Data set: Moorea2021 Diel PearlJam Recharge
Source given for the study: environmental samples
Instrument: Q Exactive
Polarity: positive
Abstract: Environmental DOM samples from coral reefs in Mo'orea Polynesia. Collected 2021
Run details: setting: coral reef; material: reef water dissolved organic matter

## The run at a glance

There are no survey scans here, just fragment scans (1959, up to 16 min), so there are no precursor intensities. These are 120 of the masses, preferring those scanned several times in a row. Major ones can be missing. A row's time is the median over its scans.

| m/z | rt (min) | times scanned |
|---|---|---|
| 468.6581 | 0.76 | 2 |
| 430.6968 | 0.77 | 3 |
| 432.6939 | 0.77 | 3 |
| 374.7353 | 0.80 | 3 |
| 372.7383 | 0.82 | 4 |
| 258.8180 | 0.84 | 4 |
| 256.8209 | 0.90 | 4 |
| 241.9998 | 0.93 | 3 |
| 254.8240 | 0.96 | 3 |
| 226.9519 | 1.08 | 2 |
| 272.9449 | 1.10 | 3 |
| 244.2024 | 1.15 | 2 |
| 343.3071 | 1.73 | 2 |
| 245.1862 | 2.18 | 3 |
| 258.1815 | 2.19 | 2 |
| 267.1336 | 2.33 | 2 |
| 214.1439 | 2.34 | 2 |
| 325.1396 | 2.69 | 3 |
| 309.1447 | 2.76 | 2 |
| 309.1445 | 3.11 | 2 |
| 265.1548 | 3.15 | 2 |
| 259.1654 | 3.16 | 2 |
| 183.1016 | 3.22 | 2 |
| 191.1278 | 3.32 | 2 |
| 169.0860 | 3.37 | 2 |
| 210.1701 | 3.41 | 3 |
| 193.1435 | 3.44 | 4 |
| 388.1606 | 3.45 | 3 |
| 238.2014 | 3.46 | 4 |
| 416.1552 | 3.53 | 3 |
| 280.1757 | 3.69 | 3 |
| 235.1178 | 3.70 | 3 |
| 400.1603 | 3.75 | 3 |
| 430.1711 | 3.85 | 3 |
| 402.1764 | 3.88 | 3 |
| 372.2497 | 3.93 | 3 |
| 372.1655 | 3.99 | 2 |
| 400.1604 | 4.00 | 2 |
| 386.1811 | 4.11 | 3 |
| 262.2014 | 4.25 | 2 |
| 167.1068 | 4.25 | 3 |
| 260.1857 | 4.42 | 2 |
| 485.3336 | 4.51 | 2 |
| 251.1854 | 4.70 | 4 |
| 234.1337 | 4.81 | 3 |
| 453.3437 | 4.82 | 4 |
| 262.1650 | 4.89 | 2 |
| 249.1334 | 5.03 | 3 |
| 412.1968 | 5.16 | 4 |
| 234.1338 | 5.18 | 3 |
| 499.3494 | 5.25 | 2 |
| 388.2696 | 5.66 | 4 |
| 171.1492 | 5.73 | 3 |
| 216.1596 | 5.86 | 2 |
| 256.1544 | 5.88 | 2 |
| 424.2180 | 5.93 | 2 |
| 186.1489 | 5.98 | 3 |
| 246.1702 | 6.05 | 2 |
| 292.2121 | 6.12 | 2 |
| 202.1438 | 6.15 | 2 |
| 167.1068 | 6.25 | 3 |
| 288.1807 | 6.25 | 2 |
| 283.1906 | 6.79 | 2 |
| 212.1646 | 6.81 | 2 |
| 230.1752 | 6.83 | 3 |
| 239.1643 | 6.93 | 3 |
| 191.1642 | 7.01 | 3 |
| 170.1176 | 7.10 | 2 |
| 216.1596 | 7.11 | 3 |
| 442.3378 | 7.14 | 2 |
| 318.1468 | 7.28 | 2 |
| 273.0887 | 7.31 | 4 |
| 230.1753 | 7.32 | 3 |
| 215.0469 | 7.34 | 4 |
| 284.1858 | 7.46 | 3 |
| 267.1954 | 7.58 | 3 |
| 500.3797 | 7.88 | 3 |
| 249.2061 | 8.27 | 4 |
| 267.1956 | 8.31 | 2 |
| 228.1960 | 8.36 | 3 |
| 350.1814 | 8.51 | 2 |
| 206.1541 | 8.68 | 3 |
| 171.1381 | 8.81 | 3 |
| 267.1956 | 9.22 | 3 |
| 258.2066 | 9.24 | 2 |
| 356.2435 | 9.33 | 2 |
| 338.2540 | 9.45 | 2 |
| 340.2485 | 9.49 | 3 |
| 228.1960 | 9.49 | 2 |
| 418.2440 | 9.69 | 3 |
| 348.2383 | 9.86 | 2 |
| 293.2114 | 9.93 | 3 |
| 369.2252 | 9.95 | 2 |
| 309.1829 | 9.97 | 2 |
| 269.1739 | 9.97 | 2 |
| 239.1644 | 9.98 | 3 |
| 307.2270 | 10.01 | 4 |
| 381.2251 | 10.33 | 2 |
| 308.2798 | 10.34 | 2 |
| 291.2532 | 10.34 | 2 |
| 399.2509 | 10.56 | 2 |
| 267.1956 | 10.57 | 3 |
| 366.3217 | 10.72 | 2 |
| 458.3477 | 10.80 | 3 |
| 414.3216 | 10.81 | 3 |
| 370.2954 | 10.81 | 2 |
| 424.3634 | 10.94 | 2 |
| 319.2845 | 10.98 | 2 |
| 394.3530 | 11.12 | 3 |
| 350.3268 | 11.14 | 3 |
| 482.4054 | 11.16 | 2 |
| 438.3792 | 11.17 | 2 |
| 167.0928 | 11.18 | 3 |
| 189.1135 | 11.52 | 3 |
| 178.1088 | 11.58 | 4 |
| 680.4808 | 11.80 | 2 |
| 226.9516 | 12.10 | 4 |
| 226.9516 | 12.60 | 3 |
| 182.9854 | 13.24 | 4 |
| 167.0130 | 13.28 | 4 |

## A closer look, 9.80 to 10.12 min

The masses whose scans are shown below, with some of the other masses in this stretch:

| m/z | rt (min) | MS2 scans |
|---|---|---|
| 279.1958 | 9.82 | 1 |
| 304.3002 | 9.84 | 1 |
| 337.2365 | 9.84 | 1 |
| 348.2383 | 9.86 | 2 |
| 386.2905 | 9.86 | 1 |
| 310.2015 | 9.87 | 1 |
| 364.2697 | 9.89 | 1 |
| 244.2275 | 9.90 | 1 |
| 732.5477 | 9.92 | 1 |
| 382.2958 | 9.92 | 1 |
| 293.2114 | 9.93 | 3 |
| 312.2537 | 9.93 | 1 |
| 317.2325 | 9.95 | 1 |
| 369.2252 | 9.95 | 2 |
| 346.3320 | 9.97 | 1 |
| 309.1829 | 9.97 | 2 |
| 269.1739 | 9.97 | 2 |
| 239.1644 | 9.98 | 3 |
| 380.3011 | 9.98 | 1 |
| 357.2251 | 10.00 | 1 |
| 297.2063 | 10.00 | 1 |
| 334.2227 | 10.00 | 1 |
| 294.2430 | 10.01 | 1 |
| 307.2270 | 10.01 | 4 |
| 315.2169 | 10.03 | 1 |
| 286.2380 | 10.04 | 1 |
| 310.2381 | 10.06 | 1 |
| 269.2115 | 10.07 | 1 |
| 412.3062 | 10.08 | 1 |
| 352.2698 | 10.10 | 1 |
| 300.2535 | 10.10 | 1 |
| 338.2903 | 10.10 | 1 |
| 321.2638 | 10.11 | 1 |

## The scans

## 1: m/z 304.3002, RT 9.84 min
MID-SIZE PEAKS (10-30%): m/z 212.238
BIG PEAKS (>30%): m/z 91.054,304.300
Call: Benzododecinium, CCCCCCCCCCCC[N+](C)(C)Cc1ccccc1 or a close isomer (C21H38N, [M]+). Estimated probability 0.97.
Annotated peaks:
304.300 C21H38N+ precursor
212.238 C14H30N+ (C7H8 lost)
91.054 C7H7+

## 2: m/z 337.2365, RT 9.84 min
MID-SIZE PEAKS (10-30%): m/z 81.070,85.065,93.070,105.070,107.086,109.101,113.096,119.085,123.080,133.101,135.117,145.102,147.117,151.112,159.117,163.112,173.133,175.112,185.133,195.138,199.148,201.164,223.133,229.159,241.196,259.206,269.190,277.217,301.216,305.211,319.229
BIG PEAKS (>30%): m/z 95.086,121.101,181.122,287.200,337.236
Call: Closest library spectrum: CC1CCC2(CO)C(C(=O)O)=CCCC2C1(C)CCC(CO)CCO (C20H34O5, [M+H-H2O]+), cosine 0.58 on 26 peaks; too weak to name it. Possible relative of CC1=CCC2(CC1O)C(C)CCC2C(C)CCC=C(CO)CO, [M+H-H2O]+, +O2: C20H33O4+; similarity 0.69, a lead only. No confident formula. Precursor loses CH4O to 305.211, 2 H2O to 301.216, C2H4O2 to 277.217. Fragments with one fitting formula: 173.133 C13H17+, 163.112 C11H15O+, 159.117 C12H15+, 151.112 C10H15O+, 147.117 C11H15+, 145.102 C11H13+, 135.117 C10H15+, 133.101 C10H13+, 123.080 C8H11O+, 121.101 C9H13+, 119.085 C9H11+, 113.096 C7H13O+, 109.101 C8H13+, 107.086 C8H11+, 105.070 C8H9+, 95.086 C7H11+, 93.070 C7H9+, 85.065 C5H9O+, 81.070 C6H9+.

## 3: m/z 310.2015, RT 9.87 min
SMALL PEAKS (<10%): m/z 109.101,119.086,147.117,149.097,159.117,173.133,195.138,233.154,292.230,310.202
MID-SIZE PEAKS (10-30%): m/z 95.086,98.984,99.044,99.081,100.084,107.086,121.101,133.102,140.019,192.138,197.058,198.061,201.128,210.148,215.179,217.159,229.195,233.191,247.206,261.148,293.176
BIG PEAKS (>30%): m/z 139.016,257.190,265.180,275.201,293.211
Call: Ion formula C17H28NO4+; adduct and structure open. This scan alone may not settle the call. Some main peaks are unassigned, so the spectrum may be mixed.

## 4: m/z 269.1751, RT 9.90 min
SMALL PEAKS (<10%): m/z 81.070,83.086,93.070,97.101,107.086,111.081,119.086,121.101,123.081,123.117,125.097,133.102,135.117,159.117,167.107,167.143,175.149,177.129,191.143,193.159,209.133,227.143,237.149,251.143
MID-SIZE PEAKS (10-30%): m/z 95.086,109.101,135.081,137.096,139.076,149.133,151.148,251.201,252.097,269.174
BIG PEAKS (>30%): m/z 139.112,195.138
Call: Ion C15H25O4+, likely [M+H]+ of C15H24O4; structure open. Estimated probability 0.88.
Annotated peaks:
269.174 C15H25O4+ precursor
237.149 C14H21O3+ (CH4O lost)
195.138 C12H19O2+ (C3H6O2 lost)
193.159 C13H21O+ (C2H4O3 lost)
191.143 C13H19O+ (C2H6O3 lost)
175.149 C13H19+ (C2H6O4 lost)
167.143 C11H19O+ (C4H6O3 lost)
167.107 C10H15O2+ (C5H10O2 lost)
159.117 C12H15+
151.148 C11H19+ (C4H6O4 lost)
149.133 C11H17+ (C4H8O4 lost)
139.112 C9H15O+ (C6H10O3 lost)
139.076 C8H11O2+ (C7H14O2 lost)
137.096 C9H13O+ (C6H12O3 lost)
135.117 C10H15+ (C5H10O4 lost)
135.081 C9H11O+ (C6H14O3 lost)
133.102 C10H13+ (C5H12O4 lost)
125.097 C8H13O+ (C7H12O3 lost)
123.117 C9H15+ (C6H10O4 lost)
123.081 C8H11O+ (C7H14O3 lost)
121.101 C9H13+ (C6H12O4 lost)
111.081 C7H11O+ (C8H14O3 lost)
109.101 C8H13+ (C7H12O4 lost)
107.086 C8H11+ (C7H14O4 lost)
97.101 C7H13+ (C8H12O4 lost)
95.086 C7H11+ (C8H14O4 lost)
93.070 C7H9+ (C8H16O4 lost)
83.086 C6H11+ (C9H14O4 lost)
81.070 C6H9+ (C9H16O4 lost)

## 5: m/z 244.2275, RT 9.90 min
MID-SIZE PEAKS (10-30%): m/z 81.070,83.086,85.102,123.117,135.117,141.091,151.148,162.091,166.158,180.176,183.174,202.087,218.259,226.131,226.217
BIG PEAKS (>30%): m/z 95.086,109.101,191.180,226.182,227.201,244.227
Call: Tentatively N-lauroylethanolamine, CCCCCCCCCCCC(=O)NCCO or a related isomer (C14H29NO2, [M+H]+). Estimated probability 0.66.
Annotated peaks:
244.227 C14H30NO2+ precursor
227.201 C14H27O2+ (NH3 lost)
226.217 C14H28NO+ (H2O lost)
191.180 C14H23+ (2 H2O + NH3 lost)
183.174 C12H23O+ (C2H7NO lost)
180.176 C12H22N+
166.158 C11H20N+
151.148 C11H19+
123.117 C9H15+
109.101 C8H13+
95.086 C7H11+
85.102 C6H13+ (C8H17NO2 lost)
83.086 C6H11+ (C8H19NO2 lost)
81.070 C6H9+

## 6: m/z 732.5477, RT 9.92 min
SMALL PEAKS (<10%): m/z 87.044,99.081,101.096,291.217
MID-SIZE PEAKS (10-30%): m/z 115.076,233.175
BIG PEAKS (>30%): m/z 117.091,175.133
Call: Likely PPG (12), CC(O)COC(C)COC(C)COC(C)COC(C)COC(C)COC(C)COC(C)COC(C)COC(C)COC(C)COC(C)CO (C36H74O13, [M+NH4]+). Estimated probability 0.89.
Possible structures for C36H74O13 [M+NH4]+ (probability):
PPG (12), CC(O)COC(C)COC(C)COC(C)COC(C)COC(C)COC(C)COC(C)COC(C)COC(C)COC(C)COC(C)CO: 89%
not listed: 11%
Annotated peaks:
233.175 C12H25O4+
175.133 C9H19O3+
117.091 C6H13O2+
115.076 C6H11O2+
101.096 C6H13O+
99.081 C6H11O+

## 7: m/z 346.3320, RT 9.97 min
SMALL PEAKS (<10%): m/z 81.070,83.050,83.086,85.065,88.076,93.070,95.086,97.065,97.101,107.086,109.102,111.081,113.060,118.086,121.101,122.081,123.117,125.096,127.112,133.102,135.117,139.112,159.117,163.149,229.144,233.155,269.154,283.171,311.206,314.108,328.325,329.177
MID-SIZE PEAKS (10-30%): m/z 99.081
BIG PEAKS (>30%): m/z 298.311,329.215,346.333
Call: Ion formula probably C20H44NO3+. Estimated probability 0.88.
Annotated peaks:
346.333 C20H44NO3+ precursor
298.311 C19H40NO+ (CH4O2 lost)
163.149 C12H19+
139.112 C9H15O+
135.117 C10H15+
133.102 C10H13+
127.112 C8H15O+
125.096 C8H13O+
123.117 C9H15+
122.081 C4H12NO3+
121.101 C9H13+
118.086 C5H12NO2+
113.060 C6H9O2+
111.081 C7H11O+
109.102 C8H13+
107.086 C8H11+
99.081 C6H11O+
97.101 C7H13+
97.065 C6H9O+
95.086 C7H11+
93.070 C7H9+
88.076 C4H10NO+
85.065 C5H9O+
83.086 C6H11+
83.050 C5H7O+
81.070 C6H9+

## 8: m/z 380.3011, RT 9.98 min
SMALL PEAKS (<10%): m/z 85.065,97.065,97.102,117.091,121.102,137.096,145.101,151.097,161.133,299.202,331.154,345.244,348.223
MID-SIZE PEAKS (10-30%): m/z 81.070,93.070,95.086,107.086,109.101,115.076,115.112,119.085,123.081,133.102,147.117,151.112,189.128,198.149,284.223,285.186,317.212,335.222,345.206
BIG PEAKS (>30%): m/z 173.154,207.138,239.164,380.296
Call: Ion formula probably C19H42NO6+. This ion alone may not settle the call. Estimated probability 0.56.
Annotated peaks:
284.223 C16H30NO3+
207.138 C13H19O2+
198.149 C11H20NO2+
189.128 C13H17O+
173.154 C10H21O2+
161.133 C12H17+
151.112 C10H15O+
151.097 C6H15O4+
147.117 C11H15+
145.101 C11H13+
137.096 C9H13O+
133.102 C10H13+
123.081 C8H11O+
121.102 C9H13+
119.085 C9H11+
117.091 C6H13O2+
115.112 C7H15O+
115.076 C6H11O2+
109.101 C8H13+
107.086 C8H11+
97.102 C7H13+
97.065 C6H9O+
95.086 C7H11+
93.070 C7H9+
85.065 C5H9O+
81.070 C6H9+

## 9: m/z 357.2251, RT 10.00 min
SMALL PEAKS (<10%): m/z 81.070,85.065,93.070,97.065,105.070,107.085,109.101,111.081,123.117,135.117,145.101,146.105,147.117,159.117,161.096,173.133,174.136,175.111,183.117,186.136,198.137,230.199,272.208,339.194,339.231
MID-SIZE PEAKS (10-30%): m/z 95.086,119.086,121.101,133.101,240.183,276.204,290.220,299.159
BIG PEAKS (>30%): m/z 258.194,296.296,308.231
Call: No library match. No confident formula. Fragments with one fitting formula: 161.096 C11H13O+, 159.117 C12H15+, 147.117 C11H15+, 145.101 C11H13+, 135.117 C10H15+, 133.101 C10H13+, 123.117 C9H15+, 121.101 C9H13+, 119.086 C9H11+, 111.081 C7H11O+, 109.101 C8H13+, 107.085 C8H11+, 105.070 C8H9+, 97.065 C6H9O+, 95.086 C7H11+, 93.070 C7H9+, 85.065 C5H9O+, 81.070 C6H9+.

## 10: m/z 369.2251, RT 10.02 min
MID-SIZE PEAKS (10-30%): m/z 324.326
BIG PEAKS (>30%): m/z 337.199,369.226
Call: Ion C18H34NaO6+, likely [M+Na]+ of C18H34O6; structure open. Estimated probability 0.73.
Annotated peaks:
369.226 C18H34NaO6+ precursor
337.199 C17H30NaO5+ (CH4O lost)

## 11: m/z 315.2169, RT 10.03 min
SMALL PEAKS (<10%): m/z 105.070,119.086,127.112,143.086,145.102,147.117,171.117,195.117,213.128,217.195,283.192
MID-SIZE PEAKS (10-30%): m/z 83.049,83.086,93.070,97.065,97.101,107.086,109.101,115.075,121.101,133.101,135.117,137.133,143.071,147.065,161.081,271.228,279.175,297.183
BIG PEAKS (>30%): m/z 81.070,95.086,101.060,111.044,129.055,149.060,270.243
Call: Ion C17H31O5+, likely [M+H]+ of C17H30O5; structure open. Estimated probability 0.86.
Annotated peaks:
271.228 C16H31O3+ (CO2 lost)
217.195 C16H25+
213.128 C15H17O+
171.117 C13H15+
161.081 C7H13O4+ (C10H18O lost)
149.060 C9H9O2+
147.117 C11H15+
147.065 C6H11O4+ (C11H20O lost)
145.102 C11H13+
143.086 C11H11+
143.071 C7H11O3+ (C10H20O2 lost)
137.133 C10H17+ (C7H14O5 lost)
135.117 C10H15+ (C7H16O5 lost)
133.101 C10H13+
129.055 C6H9O3+ (C11H22O2 lost)
127.112 C8H15O+ (C9H16O4 lost)
121.101 C9H13+ (C8H18O5 lost)
119.086 C9H11+
115.075 C6H11O2+
111.044 C6H7O2+
109.101 C8H13+
107.086 C8H11+
105.070 C8H9+
101.060 C5H9O2+
97.101 C7H13+
97.065 C6H9O+
95.086 C7H11+
93.070 C7H9+
83.086 C6H11+
83.049 C5H7O+
81.070 C6H9+

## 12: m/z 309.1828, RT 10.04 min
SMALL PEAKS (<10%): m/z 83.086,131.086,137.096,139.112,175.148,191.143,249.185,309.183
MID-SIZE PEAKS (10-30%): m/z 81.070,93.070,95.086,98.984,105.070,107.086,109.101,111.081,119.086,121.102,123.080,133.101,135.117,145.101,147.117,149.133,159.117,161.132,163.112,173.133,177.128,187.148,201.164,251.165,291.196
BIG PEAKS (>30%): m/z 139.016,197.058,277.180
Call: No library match. No confident formula. Fragments with one fitting formula: 173.133 C13H17+, 161.132 C12H17+, 159.117 C12H15+, 149.133 C11H17+, 147.117 C11H15+, 145.101 C11H13+, 139.112 C9H15O+, 137.096 C9H13O+, 135.117 C10H15+, 133.101 C10H13+, 131.086 C10H11+, 123.080 C8H11O+, 121.102 C9H13+, 119.086 C9H11+, 111.081 C7H11O+, 109.101 C8H13+, 107.086 C8H11+, 105.070 C8H9+, 95.086 C7H11+, 93.070 C7H9+, 83.086 C6H11+, 81.070 C6H9+.

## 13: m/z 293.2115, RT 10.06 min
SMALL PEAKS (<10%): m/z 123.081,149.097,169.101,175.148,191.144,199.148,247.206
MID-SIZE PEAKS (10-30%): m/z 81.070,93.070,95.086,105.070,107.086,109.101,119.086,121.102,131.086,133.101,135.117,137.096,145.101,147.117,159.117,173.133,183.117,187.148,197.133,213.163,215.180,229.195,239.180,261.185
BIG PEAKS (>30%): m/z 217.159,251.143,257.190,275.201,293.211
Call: Ion formula C18H29O3+; adduct and structure open. Estimated probability 1.00.
Annotated peaks:
293.211 C18H29O3+ precursor
275.201 C18H27O2+ (H2O lost)
261.185 C17H25O2+ (CH4O lost)
257.190 C18H25O+ (2 H2O lost)
247.206 C17H27O+ (CH2O2 lost)
239.180 C18H23+ (3 H2O lost)
229.195 C17H25+ (CH2O2 + H2O lost)
217.159 C15H21O+ (C3H8O2 lost)
215.180 C16H23+ (C2H6O3 lost)
213.163 C16H21+
199.148 C15H19+
197.133 C15H17+
191.144 C13H19O+ (C5H10O2 lost)
187.148 C14H19+ (C4H10O3 lost)
175.148 C13H19+ (C5H10O3 lost)
173.133 C13H17+ (C5H12O3 lost)
159.117 C12H15+ (C6H14O3 lost)
149.097 C10H13O+ (C8H16O2 lost)
147.117 C11H15+ (C7H14O3 lost)
145.101 C11H13+ (C7H16O3 lost)
137.096 C9H13O+ (C9H16O2 lost)
135.117 C10H15+ (C8H14O3 lost)
133.101 C10H13+ (C8H16O3 lost)
131.086 C10H11+ (C8H18O3 lost)
123.081 C8H11O+ (C10H18O2 lost)
121.102 C9H13+ (C9H16O3 lost)
119.086 C9H11+ (C9H18O3 lost)
109.101 C8H13+ (C10H16O3 lost)
107.086 C8H11+ (C10H18O3 lost)
105.070 C8H9+ (C10H20O3 lost)
95.086 C7H11+ (C11H18O3 lost)
93.070 C7H9+
81.070 C6H9+

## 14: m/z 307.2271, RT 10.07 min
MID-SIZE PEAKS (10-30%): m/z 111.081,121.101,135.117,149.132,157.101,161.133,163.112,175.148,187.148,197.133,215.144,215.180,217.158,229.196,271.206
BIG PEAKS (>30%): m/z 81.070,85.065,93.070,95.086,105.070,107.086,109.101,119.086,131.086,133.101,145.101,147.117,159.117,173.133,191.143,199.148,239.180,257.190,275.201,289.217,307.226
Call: Ion formula C19H31O3+; adduct and structure open. Estimated probability 1.00.
Annotated peaks:
307.226 C19H31O3+ precursor
289.217 C19H29O2+ (H2O lost)
275.201 C18H27O2+ (CH4O lost)
271.206 C19H27O+ (2 H2O lost)
257.190 C18H25O+
239.180 C18H23+
229.196 C17H25+ (C2H6O3 lost)
215.180 C16H23+ (C3H8O3 lost)
191.143 C13H19O+ (C6H12O2 lost)
187.148 C14H19+ (C5H12O3 lost)
175.148 C13H19+ (C6H12O3 lost)
173.133 C13H17+ (C6H14O3 lost)
163.112 C11H15O+ (C8H16O2 lost)
161.133 C12H17+ (C7H14O3 lost)
159.117 C12H15+ (C7H16O3 lost)
157.101 C12H13+
149.132 C11H17+ (C8H14O3 lost)
147.117 C11H15+ (C8H16O3 lost)
145.101 C11H13+ (C8H18O3 lost)
135.117 C10H15+ (C9H16O3 lost)
133.101 C10H13+ (C9H18O3 lost)
131.086 C10H11+ (C9H20O3 lost)
121.101 C9H13+ (C10H18O3 lost)
119.086 C9H11+ (C10H20O3 lost)
111.081 C7H11O+ (C12H20O2 lost)
109.101 C8H13+ (C11H18O3 lost)
107.086 C8H11+
105.070 C8H9+
95.086 C7H11+
93.070 C7H9+
85.065 C5H9O+
81.070 C6H9+

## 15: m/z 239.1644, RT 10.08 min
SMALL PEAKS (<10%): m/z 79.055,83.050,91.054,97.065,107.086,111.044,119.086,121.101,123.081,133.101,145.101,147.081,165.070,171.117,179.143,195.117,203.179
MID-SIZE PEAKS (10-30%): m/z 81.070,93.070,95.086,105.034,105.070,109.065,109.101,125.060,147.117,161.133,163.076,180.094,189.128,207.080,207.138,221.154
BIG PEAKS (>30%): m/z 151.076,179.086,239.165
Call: Ion formula C14H23O3+; adduct and structure open. Estimated probability 1.00.
Annotated peaks:
239.165 C14H23O3+ precursor
221.154 C14H21O2+ (H2O lost)
207.138 C13H19O2+ (CH4O lost)
189.128 C13H17O+
179.143 C12H19O+ (C2H4O2 lost)
171.117 C13H15+
161.133 C12H17+ (C2H6O3 lost)
151.076 C9H11O2+ (C5H12O lost)
147.117 C11H15+ (C3H8O3 lost)
145.101 C11H13+
133.101 C10H13+ (C4H10O3 lost)
125.060 C7H9O2+ (C7H14O lost)
123.081 C8H11O+ (C6H12O2 lost)
121.101 C9H13+ (C5H10O3 lost)
119.086 C9H11+ (C5H12O3 lost)
111.044 C6H7O2+ (C8H16O lost)
109.101 C8H13+ (C6H10O3 lost)
109.065 C7H9O+ (C7H14O2 lost)
107.086 C8H11+ (C6H12O3 lost)
105.070 C8H9+ (C6H14O3 lost)
105.034 C7H5O+
97.065 C6H9O+ (C8H14O2 lost)
95.086 C7H11+ (C7H12O3 lost)
93.070 C7H9+ (C7H14O3 lost)
91.054 C7H7+ (C7H16O3 lost)
83.050 C5H7O+ (C9H16O2 lost)
81.070 C6H9+ (C8H14O3 lost)
79.055 C6H7+ (C8H16O3 lost)

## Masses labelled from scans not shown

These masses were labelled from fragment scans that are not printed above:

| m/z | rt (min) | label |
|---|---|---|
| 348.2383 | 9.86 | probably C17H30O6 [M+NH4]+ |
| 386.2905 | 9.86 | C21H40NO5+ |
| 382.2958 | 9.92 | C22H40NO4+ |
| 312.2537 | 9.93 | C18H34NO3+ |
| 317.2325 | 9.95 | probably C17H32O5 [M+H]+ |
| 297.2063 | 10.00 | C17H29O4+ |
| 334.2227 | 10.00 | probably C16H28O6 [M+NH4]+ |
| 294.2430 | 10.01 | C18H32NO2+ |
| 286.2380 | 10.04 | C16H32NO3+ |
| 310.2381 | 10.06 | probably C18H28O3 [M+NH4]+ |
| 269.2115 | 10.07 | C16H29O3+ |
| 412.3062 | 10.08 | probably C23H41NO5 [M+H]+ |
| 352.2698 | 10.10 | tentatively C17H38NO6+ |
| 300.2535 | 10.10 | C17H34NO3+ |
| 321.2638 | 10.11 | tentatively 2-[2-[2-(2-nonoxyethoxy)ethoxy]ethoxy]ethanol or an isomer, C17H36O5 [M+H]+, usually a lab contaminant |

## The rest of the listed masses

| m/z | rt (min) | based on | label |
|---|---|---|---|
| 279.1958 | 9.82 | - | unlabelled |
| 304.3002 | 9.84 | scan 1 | Benzododecinium or an isomer, C21H38N [M]+, usually a lab contaminant |
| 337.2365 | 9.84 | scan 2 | unlabelled |
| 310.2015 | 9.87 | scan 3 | probably C17H28NO4+ (the spectrum may be mixed) |
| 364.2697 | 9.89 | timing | probably [M+NH4]+ of the molecule that gives 369.2252 (C18H34O6) |
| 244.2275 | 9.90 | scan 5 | tentatively N-lauroylethanolamine or an isomer, C14H29NO2 [M+H]+ |
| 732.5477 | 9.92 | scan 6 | likely PPG (12), C36H74O13 [M+NH4]+, usually a lab contaminant |
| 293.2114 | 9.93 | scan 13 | C18H29O3+ |
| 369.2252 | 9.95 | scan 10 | probably C18H34O6 [M+Na]+ |
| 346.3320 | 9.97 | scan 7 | tentatively C20H44NO3+ |
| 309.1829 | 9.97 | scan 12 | unlabelled |
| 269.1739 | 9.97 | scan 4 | probably C15H24O4 [M+H]+ |
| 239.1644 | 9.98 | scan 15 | C14H23O3+ |
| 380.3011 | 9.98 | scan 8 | tentatively C19H42NO6+ |
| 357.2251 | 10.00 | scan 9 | unlabelled |
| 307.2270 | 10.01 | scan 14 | C19H31O3+ |
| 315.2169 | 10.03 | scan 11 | probably C17H30O5 [M+H]+ |
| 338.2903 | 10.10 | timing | probably [M+NH4]+ of the molecule that gives 321.2638 (C17H36O5), usually a lab contaminant |

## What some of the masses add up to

- At 9.95 min, 2 masses probably come from one molecule, C18H34O6: 369.2252 [M+Na]+ and 364.2697 [M+NH4]+.
- At 10.11 min, 2 masses probably come from one molecule, tentatively 2-[2-[2-(2-nonoxyethoxy)ethoxy]ethoxy]ethanol or an isomer (C17H36O5), usually a lab contaminant: 321.2638 [M+H]+ and 338.2903 [M+NH4]+.